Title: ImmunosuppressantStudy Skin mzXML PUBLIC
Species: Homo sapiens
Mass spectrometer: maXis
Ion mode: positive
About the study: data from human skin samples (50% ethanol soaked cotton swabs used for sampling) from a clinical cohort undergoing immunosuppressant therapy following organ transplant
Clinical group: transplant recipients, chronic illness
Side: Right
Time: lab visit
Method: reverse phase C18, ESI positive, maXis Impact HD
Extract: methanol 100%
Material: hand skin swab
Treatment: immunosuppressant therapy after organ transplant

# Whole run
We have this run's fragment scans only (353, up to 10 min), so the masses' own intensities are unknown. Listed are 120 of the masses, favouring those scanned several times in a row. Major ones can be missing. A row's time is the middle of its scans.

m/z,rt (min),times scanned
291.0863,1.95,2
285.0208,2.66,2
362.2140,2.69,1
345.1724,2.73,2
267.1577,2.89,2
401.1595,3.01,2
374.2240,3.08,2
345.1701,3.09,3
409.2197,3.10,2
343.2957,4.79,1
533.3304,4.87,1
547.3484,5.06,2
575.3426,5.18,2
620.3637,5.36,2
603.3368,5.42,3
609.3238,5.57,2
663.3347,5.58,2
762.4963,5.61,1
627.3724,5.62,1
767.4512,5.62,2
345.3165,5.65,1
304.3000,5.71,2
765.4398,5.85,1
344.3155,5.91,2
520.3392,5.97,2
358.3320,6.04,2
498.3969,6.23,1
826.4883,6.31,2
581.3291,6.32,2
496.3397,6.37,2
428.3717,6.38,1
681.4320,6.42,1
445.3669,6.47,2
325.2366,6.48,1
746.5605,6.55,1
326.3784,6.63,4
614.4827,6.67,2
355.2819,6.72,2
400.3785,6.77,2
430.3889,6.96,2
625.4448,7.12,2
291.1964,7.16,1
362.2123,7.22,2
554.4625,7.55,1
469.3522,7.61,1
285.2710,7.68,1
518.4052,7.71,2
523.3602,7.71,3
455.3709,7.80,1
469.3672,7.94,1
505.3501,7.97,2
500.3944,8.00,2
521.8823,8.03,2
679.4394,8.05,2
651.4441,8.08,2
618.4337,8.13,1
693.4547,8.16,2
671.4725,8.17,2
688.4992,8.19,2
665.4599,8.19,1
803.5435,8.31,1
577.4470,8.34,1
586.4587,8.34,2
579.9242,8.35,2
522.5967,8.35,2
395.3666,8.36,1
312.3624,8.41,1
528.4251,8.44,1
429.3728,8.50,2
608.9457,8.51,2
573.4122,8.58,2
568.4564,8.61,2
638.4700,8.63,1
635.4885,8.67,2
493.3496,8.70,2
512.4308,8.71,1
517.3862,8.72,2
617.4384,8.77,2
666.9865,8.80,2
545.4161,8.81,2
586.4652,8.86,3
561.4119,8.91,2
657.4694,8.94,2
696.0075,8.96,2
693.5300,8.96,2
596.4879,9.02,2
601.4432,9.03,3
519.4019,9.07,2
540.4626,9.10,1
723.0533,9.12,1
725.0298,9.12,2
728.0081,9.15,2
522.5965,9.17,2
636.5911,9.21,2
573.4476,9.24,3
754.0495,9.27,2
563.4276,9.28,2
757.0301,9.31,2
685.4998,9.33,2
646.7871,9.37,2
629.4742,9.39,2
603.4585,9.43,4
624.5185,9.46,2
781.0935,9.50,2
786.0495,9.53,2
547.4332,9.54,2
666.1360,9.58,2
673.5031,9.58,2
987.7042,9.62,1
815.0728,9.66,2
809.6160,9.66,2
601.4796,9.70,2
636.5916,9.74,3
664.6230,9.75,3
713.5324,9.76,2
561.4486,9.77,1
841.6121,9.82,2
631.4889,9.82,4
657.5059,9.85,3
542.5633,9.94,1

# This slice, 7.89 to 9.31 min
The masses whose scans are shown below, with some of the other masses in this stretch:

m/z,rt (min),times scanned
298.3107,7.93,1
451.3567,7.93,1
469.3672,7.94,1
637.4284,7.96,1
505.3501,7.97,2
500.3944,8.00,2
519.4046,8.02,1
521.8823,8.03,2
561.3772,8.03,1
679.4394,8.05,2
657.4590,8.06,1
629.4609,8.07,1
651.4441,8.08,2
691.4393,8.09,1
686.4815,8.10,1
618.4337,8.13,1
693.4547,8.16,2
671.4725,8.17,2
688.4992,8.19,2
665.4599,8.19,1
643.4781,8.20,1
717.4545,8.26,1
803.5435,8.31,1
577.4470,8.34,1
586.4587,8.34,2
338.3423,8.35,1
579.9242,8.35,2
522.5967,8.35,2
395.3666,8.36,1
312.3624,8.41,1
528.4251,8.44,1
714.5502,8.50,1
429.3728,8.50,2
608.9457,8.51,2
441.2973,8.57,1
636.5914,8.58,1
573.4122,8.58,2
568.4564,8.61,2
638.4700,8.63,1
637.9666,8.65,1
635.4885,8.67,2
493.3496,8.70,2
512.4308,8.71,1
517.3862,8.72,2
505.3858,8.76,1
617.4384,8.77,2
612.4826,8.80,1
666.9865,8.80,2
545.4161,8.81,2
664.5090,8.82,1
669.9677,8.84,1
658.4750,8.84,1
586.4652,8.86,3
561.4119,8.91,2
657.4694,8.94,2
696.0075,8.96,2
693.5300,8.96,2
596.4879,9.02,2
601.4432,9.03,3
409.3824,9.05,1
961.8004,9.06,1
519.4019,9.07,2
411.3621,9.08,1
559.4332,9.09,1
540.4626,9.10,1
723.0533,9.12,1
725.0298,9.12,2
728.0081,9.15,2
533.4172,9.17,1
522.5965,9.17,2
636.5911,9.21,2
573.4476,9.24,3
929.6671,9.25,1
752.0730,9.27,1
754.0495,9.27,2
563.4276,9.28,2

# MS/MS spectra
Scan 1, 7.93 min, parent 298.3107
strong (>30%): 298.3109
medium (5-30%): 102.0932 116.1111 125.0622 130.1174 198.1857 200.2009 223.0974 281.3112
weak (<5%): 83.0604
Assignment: C19H40NO+; most likely C19H39NO as [M+H]+. No structure assigned.

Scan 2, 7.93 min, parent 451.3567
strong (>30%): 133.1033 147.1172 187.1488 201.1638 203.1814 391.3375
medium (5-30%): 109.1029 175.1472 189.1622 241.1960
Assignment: Likely methyl betulonate, C=C(C)C1CCC2(C(=O)OC)CCC3(C)C(CCC4C5(C)CCC(=O)C(C)(C)C5CCC43C)C12 (C31H48O3, [M+H-H2O]+). Class: Prenol lipids.
Peak formulas, by exact mass:
m/z 147.1172 C11H15+
m/z 175.1472 C13H19+
m/z 187.1488 C14H19+
m/z 201.1638 C15H21+
m/z 241.1960 C18H25+
m/z 391.3375 C29H43+ loss of C2H4O2
Chance of each structure for C31H48O3 [M+H-H2O]+:
methyl betulonate, C=C(C)C1CCC2(C(=O)OC)CCC3(C)C(CCC4C5(C)CCC(=O)C(C)(C)C5CCC43C)C12 (71%)
other (29%)

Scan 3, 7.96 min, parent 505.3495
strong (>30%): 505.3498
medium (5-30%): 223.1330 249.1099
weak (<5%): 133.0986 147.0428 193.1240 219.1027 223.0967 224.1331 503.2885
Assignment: Tentative composition C28H50NaO6+. A better scan would help confirm this.
Peak formulas, by exact mass:
m/z 219.1027 C13H15O3+
m/z 223.0967 C12H15O4+
m/z 223.1330 C13H19O3+
m/z 249.1099 C12H18NaO4+
m/z 505.3498 precursor

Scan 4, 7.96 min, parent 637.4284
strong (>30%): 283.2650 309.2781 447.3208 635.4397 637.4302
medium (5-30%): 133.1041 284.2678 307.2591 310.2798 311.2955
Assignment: No formula scored well. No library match.

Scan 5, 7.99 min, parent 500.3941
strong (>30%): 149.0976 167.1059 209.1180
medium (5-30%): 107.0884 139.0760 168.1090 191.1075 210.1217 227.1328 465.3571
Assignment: C28H54NO6+; most likely C28H50O6 as [M+NH4]+. No structure assigned. A better scan would help confirm this.
Peak formulas, by exact mass:
m/z 139.0760 C8H11O2+
m/z 167.1059 C10H15O2+
m/z 191.1075 C12H15O2+
m/z 209.1180 C12H17O3+
m/z 465.3571 C28H49O5+ loss of H2O + NH3

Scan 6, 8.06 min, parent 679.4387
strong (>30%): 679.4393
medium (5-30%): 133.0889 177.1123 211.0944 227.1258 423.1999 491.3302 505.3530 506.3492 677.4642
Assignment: The ion is C36H64NaO10+. This ion alone may not settle the call.

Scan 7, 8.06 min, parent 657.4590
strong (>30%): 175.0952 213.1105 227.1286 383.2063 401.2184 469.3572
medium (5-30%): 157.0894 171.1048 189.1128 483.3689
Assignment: The ion is C36H65O10+. A better scan would help confirm this.

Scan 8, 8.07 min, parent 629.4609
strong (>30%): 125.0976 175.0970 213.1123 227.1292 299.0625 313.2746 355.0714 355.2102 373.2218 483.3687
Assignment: Likely siloxane background ion. A better scan would help confirm this.

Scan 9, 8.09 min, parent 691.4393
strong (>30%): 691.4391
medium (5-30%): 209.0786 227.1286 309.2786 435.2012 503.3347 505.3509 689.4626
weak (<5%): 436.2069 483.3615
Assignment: Tentative composition C37H64NaO10+.
Peak formulas, by exact mass:
m/z 209.0786 C9H14NaO4+
m/z 227.1286 C12H19O4+
m/z 309.2786 C20H37O2+
m/z 435.2012 C21H32NaO8+
m/z 691.4391 precursor

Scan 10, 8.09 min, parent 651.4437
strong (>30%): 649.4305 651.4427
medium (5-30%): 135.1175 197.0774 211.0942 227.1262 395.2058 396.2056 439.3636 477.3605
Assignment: Small ions: 135.1175 C10H15+. No formula scored well. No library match.

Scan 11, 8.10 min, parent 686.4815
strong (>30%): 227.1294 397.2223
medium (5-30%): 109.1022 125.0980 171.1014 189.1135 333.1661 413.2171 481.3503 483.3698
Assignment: C37H68NO10+; most likely C37H64O10 as [M+NH4]+. No structure assigned. This ion alone may not settle the call.
Peak formulas, by exact mass:
m/z 109.1022 C8H13+
m/z 171.1014 C9H15O3+
m/z 227.1294 C12H19O4+
m/z 333.1661 C26H21+
m/z 397.2223 C21H33O7+
m/z 413.2171 C21H33O8+
m/z 481.3503 C28H49O6+
m/z 483.3698 C28H51O6+

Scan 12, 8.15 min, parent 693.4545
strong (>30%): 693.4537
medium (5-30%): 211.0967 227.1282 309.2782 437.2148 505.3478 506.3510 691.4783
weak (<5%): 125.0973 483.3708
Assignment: Tentative composition C37H66NaO10+.
Peak formulas, by exact mass:
m/z 211.0967 C11H15O4+
m/z 227.1282 C12H19O4+
m/z 437.2148 C21H34NaO8+
m/z 483.3708 C28H51O6+
m/z 505.3478 C28H50NaO6+ loss of C9H16O4
m/z 693.4537 precursor

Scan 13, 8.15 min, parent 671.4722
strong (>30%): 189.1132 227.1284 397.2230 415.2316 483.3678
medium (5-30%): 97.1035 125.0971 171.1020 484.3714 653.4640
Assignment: Tentative composition C37H67O10+.
Peak formulas, by exact mass:
m/z 125.0971 C8H13O+
m/z 171.1020 C9H15O3+
m/z 189.1132 C9H17O4+
m/z 227.1284 C12H19O4+
m/z 397.2230 C21H33O7+
m/z 415.2316 C21H35O8+
m/z 483.3678 C28H51O6+ loss of C9H16O4
m/z 653.4640 C37H65O9+ loss of H2O

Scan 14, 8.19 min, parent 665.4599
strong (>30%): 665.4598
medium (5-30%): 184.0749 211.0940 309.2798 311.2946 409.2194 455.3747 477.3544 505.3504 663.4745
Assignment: No formula scored well. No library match.

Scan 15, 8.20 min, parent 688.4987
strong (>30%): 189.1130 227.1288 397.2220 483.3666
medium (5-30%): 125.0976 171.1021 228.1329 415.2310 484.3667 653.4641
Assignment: Tentative composition C37H70NO10+.
Peak formulas, by exact mass:
m/z 171.1021 C9H15O3+
m/z 189.1130 C9H17O4+
m/z 227.1288 C12H19O4+
m/z 415.2310 C21H35O8+
m/z 483.3666 C28H51O6+
m/z 653.4641 C37H65O9+ loss of H2O + NH3

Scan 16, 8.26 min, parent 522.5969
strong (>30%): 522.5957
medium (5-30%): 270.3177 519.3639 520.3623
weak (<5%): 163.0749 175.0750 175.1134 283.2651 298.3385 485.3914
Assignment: Tentative composition C36H76N+.

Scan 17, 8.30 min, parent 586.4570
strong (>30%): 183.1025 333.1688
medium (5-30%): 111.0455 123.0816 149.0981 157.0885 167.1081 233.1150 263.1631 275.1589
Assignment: No formula scored well. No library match.

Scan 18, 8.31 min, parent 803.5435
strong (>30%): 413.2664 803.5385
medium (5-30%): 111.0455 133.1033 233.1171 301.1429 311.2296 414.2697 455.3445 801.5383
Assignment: Tentative composition C48H76NaO8+.
Peak formulas, by exact mass:
m/z 233.1171 C14H17O3+
m/z 803.5385 precursor

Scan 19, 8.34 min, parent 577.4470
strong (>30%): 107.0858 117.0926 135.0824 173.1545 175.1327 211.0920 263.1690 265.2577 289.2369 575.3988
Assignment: Tentative composition C35H61O6+.

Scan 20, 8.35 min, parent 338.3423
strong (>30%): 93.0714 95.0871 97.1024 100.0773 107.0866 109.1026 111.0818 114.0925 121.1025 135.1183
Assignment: The ion is C22H44NO+. A better scan would help confirm this.

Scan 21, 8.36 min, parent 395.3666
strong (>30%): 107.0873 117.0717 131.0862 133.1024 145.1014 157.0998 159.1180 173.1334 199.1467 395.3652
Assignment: The ion is C29H47+. A better scan would help confirm this.

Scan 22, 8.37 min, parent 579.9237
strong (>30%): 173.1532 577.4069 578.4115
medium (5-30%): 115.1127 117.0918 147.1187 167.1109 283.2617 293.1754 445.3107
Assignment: Small ions: 117.0918 C6H13O2+, 115.1127 C7H15O+. No formula scored well. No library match.

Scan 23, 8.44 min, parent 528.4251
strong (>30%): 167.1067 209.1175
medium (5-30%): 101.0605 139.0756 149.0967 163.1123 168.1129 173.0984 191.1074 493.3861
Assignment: C30H58NO6+; most likely C30H54O6 as [M+NH4]+. No structure assigned.
Peak formulas, by exact mass:
m/z 101.0605 C5H9O2+
m/z 139.0756 C8H11O2+
m/z 149.0967 C10H13O+
m/z 163.1123 C11H15O+
m/z 167.1067 C10H15O2+
m/z 191.1074 C12H15O2+
m/z 209.1175 C12H17O3+
m/z 493.3861 C30H53O5+ loss of H2O + NH3

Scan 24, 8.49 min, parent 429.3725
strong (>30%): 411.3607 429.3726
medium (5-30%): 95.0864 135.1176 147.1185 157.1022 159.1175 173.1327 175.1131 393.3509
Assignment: Tentatively CCC(CCC(C)C1CCC2C3C(=O)C=C4CC(O)CCC4(C)C3CCC12C)C(C)C or a related isomer (C29H48O2, [M+H]+). Class: Steroids and steroid derivatives.
Peak formulas, by exact mass:
m/z 95.0864 C7H11+
m/z 135.1176 C10H15+
m/z 157.1022 C12H13+
m/z 159.1175 C12H15+
m/z 173.1327 C13H17+
m/z 393.3509 C29H45+ loss of 2 H2O
m/z 411.3607 C29H47O+ loss of H2O
m/z 429.3726 precursor
Chance of each structure for C29H48O2 [M+H]+:
CCC(CCC(C)C1CCC2C3C(=O)C=C4CC(O)CCC4(C)C3CCC12C)C(C)C (24%)
6alpha-hydroxystigmast-4-en-3-one, CCC(CCC(C)C1CCC2C3CC(O)C4=CC(=O)CCC4(C)C3CCC12C)C(C)C (10%)
CCC(CCC(C)C1CCC2C3C(C=O)=C4CC(O)CCC4(C)C3CCC12C)C(C)C (5%)
other (61%)

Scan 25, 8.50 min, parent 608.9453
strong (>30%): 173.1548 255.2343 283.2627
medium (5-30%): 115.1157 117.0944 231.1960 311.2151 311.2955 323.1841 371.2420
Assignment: Small ions: 173.1548 C10H21O2+. No formula scored well. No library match.

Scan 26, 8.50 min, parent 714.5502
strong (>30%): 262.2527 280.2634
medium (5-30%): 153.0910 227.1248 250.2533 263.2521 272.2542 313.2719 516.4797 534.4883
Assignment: Tentatively the lipid HexCer 34:2;O3 (C40H75NO9, [M+H]+).
Peak formulas, by exact mass:
m/z 153.0910 C9H13O2+
m/z 250.2533 C17H32N+
m/z 262.2527 C18H32N+
m/z 280.2634 C18H34NO+
m/z 313.2719 C19H37O3+
m/z 516.4797 C34H62NO2+ loss of C6H14O7
m/z 534.4883 C34H64NO3+ loss of C6H12O6

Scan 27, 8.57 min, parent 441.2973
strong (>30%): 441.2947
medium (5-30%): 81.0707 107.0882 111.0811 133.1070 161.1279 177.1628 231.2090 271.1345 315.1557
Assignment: [M+Na]+ of C26H42O4; best candidate, uncertain: Maxacalcitol, C=C1C(=CC=C2CCCC3(C)C2CCC3C(C)OCCC(C)(C)O)CC(O)CC1O.

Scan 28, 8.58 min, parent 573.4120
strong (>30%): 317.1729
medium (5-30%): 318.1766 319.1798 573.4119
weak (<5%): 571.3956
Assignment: C33H58NaO6+; most likely C33H58O6 as [M+Na]+. No structure assigned.
Peak formulas, by exact mass:
m/z 317.1729 C17H26NaO4+
m/z 573.4119 precursor

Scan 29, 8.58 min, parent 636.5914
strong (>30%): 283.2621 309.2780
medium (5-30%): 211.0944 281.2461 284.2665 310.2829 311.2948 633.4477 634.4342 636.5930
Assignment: C40H78NO4+; most likely C40H78NO4 as [M]+. No structure assigned. Class: Fatty Acyls.
Peak formulas, by exact mass:
m/z 281.2461 C18H33O2+
m/z 283.2621 C18H35O2+
m/z 309.2780 C20H37O2+
m/z 311.2948 C20H39O2+
m/z 636.5930 precursor
Chance of each structure for C40H78NO4 [M]+:
CCCCCCCCC=CCCCCCCCC(=O)OCC[N+](C)(C)CCOC(=O)CCCCCCCCCCCCCCC (in silico) (21%)
other (79%)

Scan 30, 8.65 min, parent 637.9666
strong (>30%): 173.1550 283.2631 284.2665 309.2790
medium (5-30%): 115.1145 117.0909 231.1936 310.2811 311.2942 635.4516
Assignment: No formula scored well. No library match.

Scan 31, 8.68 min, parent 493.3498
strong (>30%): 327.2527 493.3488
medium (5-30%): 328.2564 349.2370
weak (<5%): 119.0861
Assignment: Tentative composition C27H50NaO6+.
Peak formulas, by exact mass:
m/z 349.2370 C19H34NaO4+ loss of C8H16O2
m/z 493.3488 precursor

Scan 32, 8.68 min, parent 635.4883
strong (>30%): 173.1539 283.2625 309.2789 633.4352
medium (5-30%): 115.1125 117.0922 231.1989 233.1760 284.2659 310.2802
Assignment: Tentative composition C38H67O7+. A better scan would help confirm this.
Peak formulas, by exact mass:
m/z 115.1125 C7H15O+
m/z 173.1539 C10H21O2+
m/z 233.1760 C12H25O4+
m/z 283.2625 C18H35O2+
m/z 309.2789 C20H37O2+

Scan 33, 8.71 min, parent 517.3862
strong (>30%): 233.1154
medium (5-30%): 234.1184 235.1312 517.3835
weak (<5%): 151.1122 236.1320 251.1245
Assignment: C30H54NaO5+; most likely C30H54O5 as [M+Na]+. No structure assigned.
Peak formulas, by exact mass:
m/z 233.1154 C12H18NaO3+
m/z 235.1312 C12H20NaO3+
m/z 517.3835 precursor

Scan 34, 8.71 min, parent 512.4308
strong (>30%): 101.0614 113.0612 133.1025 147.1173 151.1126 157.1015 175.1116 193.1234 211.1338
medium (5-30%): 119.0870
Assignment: Appears at about the same time as scan 33, and the two masses fit one molecule, C30H54O5, as [M+Na]+ there and [M+NH4]+ here. The ion is then C30H58NO5+.
Peak formulas, by exact mass:
m/z 147.1173 C11H15+
m/z 151.1126 C10H15O+
m/z 157.1015 C12H13+
m/z 175.1116 C12H15O+
m/z 193.1234 C12H17O2+
m/z 211.1338 C12H19O3+

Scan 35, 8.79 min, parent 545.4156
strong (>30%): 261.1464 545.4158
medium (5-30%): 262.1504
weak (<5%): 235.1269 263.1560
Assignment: C32H58NaO5+; most likely C32H58O5 as [M+Na]+. No structure assigned.
Peak formulas, by exact mass:
m/z 261.1464 C14H22NaO3+
m/z 545.4158 precursor
Chance of each structure for C32H58O5 [M+Na]+:
CCCCCCCCCCCCCCCCCC(=O)OC1CCC(C)C23OC(C)C(CC(O)C12C)C3O (in silico) (4%)
CCCCCCCCCCCCCCCCCC(=O)OC1CCC(O)C2CC(=O)OC(C)CCCCC12 (in silico) (3%)
CCCCCCCCCCCCCCCCCOC1OC2OC3(C)CCC4C(C)CCC(C1C)C24OO3 (in silico) (3%)
other (90%)

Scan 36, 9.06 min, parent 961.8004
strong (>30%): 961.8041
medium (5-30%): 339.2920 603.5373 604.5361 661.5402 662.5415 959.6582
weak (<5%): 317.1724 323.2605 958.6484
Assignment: Tentative composition C57H110NaO9+. A better scan would help confirm this.

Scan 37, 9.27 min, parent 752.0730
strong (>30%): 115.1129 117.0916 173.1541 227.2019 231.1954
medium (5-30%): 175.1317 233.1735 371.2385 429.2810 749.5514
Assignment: Small ions: 117.0916 C6H13O2+. No formula scored well. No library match.

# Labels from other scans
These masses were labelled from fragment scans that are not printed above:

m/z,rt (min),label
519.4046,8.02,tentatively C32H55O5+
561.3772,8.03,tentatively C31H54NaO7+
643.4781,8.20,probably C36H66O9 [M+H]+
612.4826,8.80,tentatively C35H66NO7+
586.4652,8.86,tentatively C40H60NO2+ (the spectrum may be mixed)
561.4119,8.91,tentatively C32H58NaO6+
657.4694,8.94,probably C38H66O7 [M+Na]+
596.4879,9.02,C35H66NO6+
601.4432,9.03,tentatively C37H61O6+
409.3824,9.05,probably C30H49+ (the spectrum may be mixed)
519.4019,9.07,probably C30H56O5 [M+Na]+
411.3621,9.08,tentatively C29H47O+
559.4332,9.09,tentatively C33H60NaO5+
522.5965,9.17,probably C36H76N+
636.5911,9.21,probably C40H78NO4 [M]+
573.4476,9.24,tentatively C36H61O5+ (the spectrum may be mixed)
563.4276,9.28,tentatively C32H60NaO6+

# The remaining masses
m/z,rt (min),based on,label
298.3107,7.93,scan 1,probably C19H39NO [M+H]+
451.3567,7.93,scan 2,"likely methyl betulonate, C31H48O3 [M+H-H2O]+"
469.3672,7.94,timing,probably [M+H]+ of the molecule that gives 451.3567 (likely methyl betulonate)
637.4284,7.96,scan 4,unlabelled
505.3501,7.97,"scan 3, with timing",probably [M+Na]+ of the molecule that gives 500.3944 (C28H50O6)
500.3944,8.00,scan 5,probably C28H50O6 [M+NH4]+
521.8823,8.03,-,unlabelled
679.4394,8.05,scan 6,probably C36H64NaO10+
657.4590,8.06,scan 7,probably C36H65O10+
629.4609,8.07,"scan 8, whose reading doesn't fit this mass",unlabelled
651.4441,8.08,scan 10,unlabelled
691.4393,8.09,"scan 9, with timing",probably [M+Na]+ of the molecule that gives 686.4815 (C37H64O10)
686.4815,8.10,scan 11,probably C37H64O10 [M+NH4]+
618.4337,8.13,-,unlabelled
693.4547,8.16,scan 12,tentatively C37H66NaO10+
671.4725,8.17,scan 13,tentatively C37H67O10+
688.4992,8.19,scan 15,tentatively C37H70NO10+
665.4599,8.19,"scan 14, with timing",probably [M+Na]+ of the molecule that gives 643.4781 (C36H66O9)
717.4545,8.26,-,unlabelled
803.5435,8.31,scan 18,tentatively C48H76NaO8+
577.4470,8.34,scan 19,tentatively C35H61O6+
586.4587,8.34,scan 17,unlabelled
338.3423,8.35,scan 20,probably C22H44NO+
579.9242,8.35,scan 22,unlabelled
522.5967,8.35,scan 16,tentatively C36H76N+
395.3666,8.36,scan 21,probably C29H47+
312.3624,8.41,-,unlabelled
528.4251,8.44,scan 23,probably C30H54O6 [M+NH4]+
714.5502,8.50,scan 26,"tentatively HexCer 34:2;O3, C40H75NO9 [M+H]+"
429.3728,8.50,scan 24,"tentatively CCC(CCC(C)C1CCC2C3C(=O)C=C4CC(O)CCC4(C)C3CCC12C)C(C)C or an isomer, C29H48O2 [M+H]+"
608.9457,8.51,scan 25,unlabelled
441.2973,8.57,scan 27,"tentatively Maxacalcitol, C26H42O4 [M+Na]+"
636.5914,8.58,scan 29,probably C40H78NO4 [M]+
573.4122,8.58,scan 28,probably C33H58O6 [M+Na]+
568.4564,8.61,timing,probably [M+NH4]+ of the molecule that gives 573.4122 (C33H58O6)
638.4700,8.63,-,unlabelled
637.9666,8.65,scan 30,unlabelled
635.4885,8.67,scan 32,tentatively C38H67O7+
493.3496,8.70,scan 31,tentatively C27H50NaO6+
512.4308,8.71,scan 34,probably C30H54O5 [M+NH4]+
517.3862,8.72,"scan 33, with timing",probably [M+Na]+ of the molecule that gives 512.4308 (C30H54O5)
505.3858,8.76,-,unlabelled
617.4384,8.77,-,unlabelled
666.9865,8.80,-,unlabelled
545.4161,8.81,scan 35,probably C32H58O5 [M+Na]+
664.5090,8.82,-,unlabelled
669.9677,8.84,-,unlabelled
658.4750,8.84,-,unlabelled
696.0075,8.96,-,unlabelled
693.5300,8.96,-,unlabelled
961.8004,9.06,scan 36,tentatively C57H110NaO9+
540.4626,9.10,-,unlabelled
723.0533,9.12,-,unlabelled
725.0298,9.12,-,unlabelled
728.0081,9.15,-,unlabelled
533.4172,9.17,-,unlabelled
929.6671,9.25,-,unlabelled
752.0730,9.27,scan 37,unlabelled
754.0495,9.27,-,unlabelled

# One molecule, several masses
- At 7.93 min, 2 masses probably come from one molecule, likely methyl betulonate (C31H48O3): 451.3567 [M+H-H2O]+ and 469.3672 [M+H]+.
- At 8.00 min, 2 masses probably come from one molecule, C28H50O6: 500.3944 [M+NH4]+ and 505.3501 [M+Na]+.
- At 8.10 min, 2 masses probably come from one molecule, C37H64O10: 686.4815 [M+NH4]+ and 691.4393 [M+Na]+.
- At 8.20 min, 2 masses probably come from one molecule, C36H66O9: 643.4781 [M+H]+ and 665.4599 [M+Na]+.
- At 8.58 min, 2 masses probably come from one molecule, C33H58O6: 573.4122 [M+Na]+ and 568.4564 [M+NH4]+.
- At 8.71 min, 2 masses probably come from one molecule, C30H54O5: 512.4308 [M+NH4]+ and 517.3862 [M+Na]+.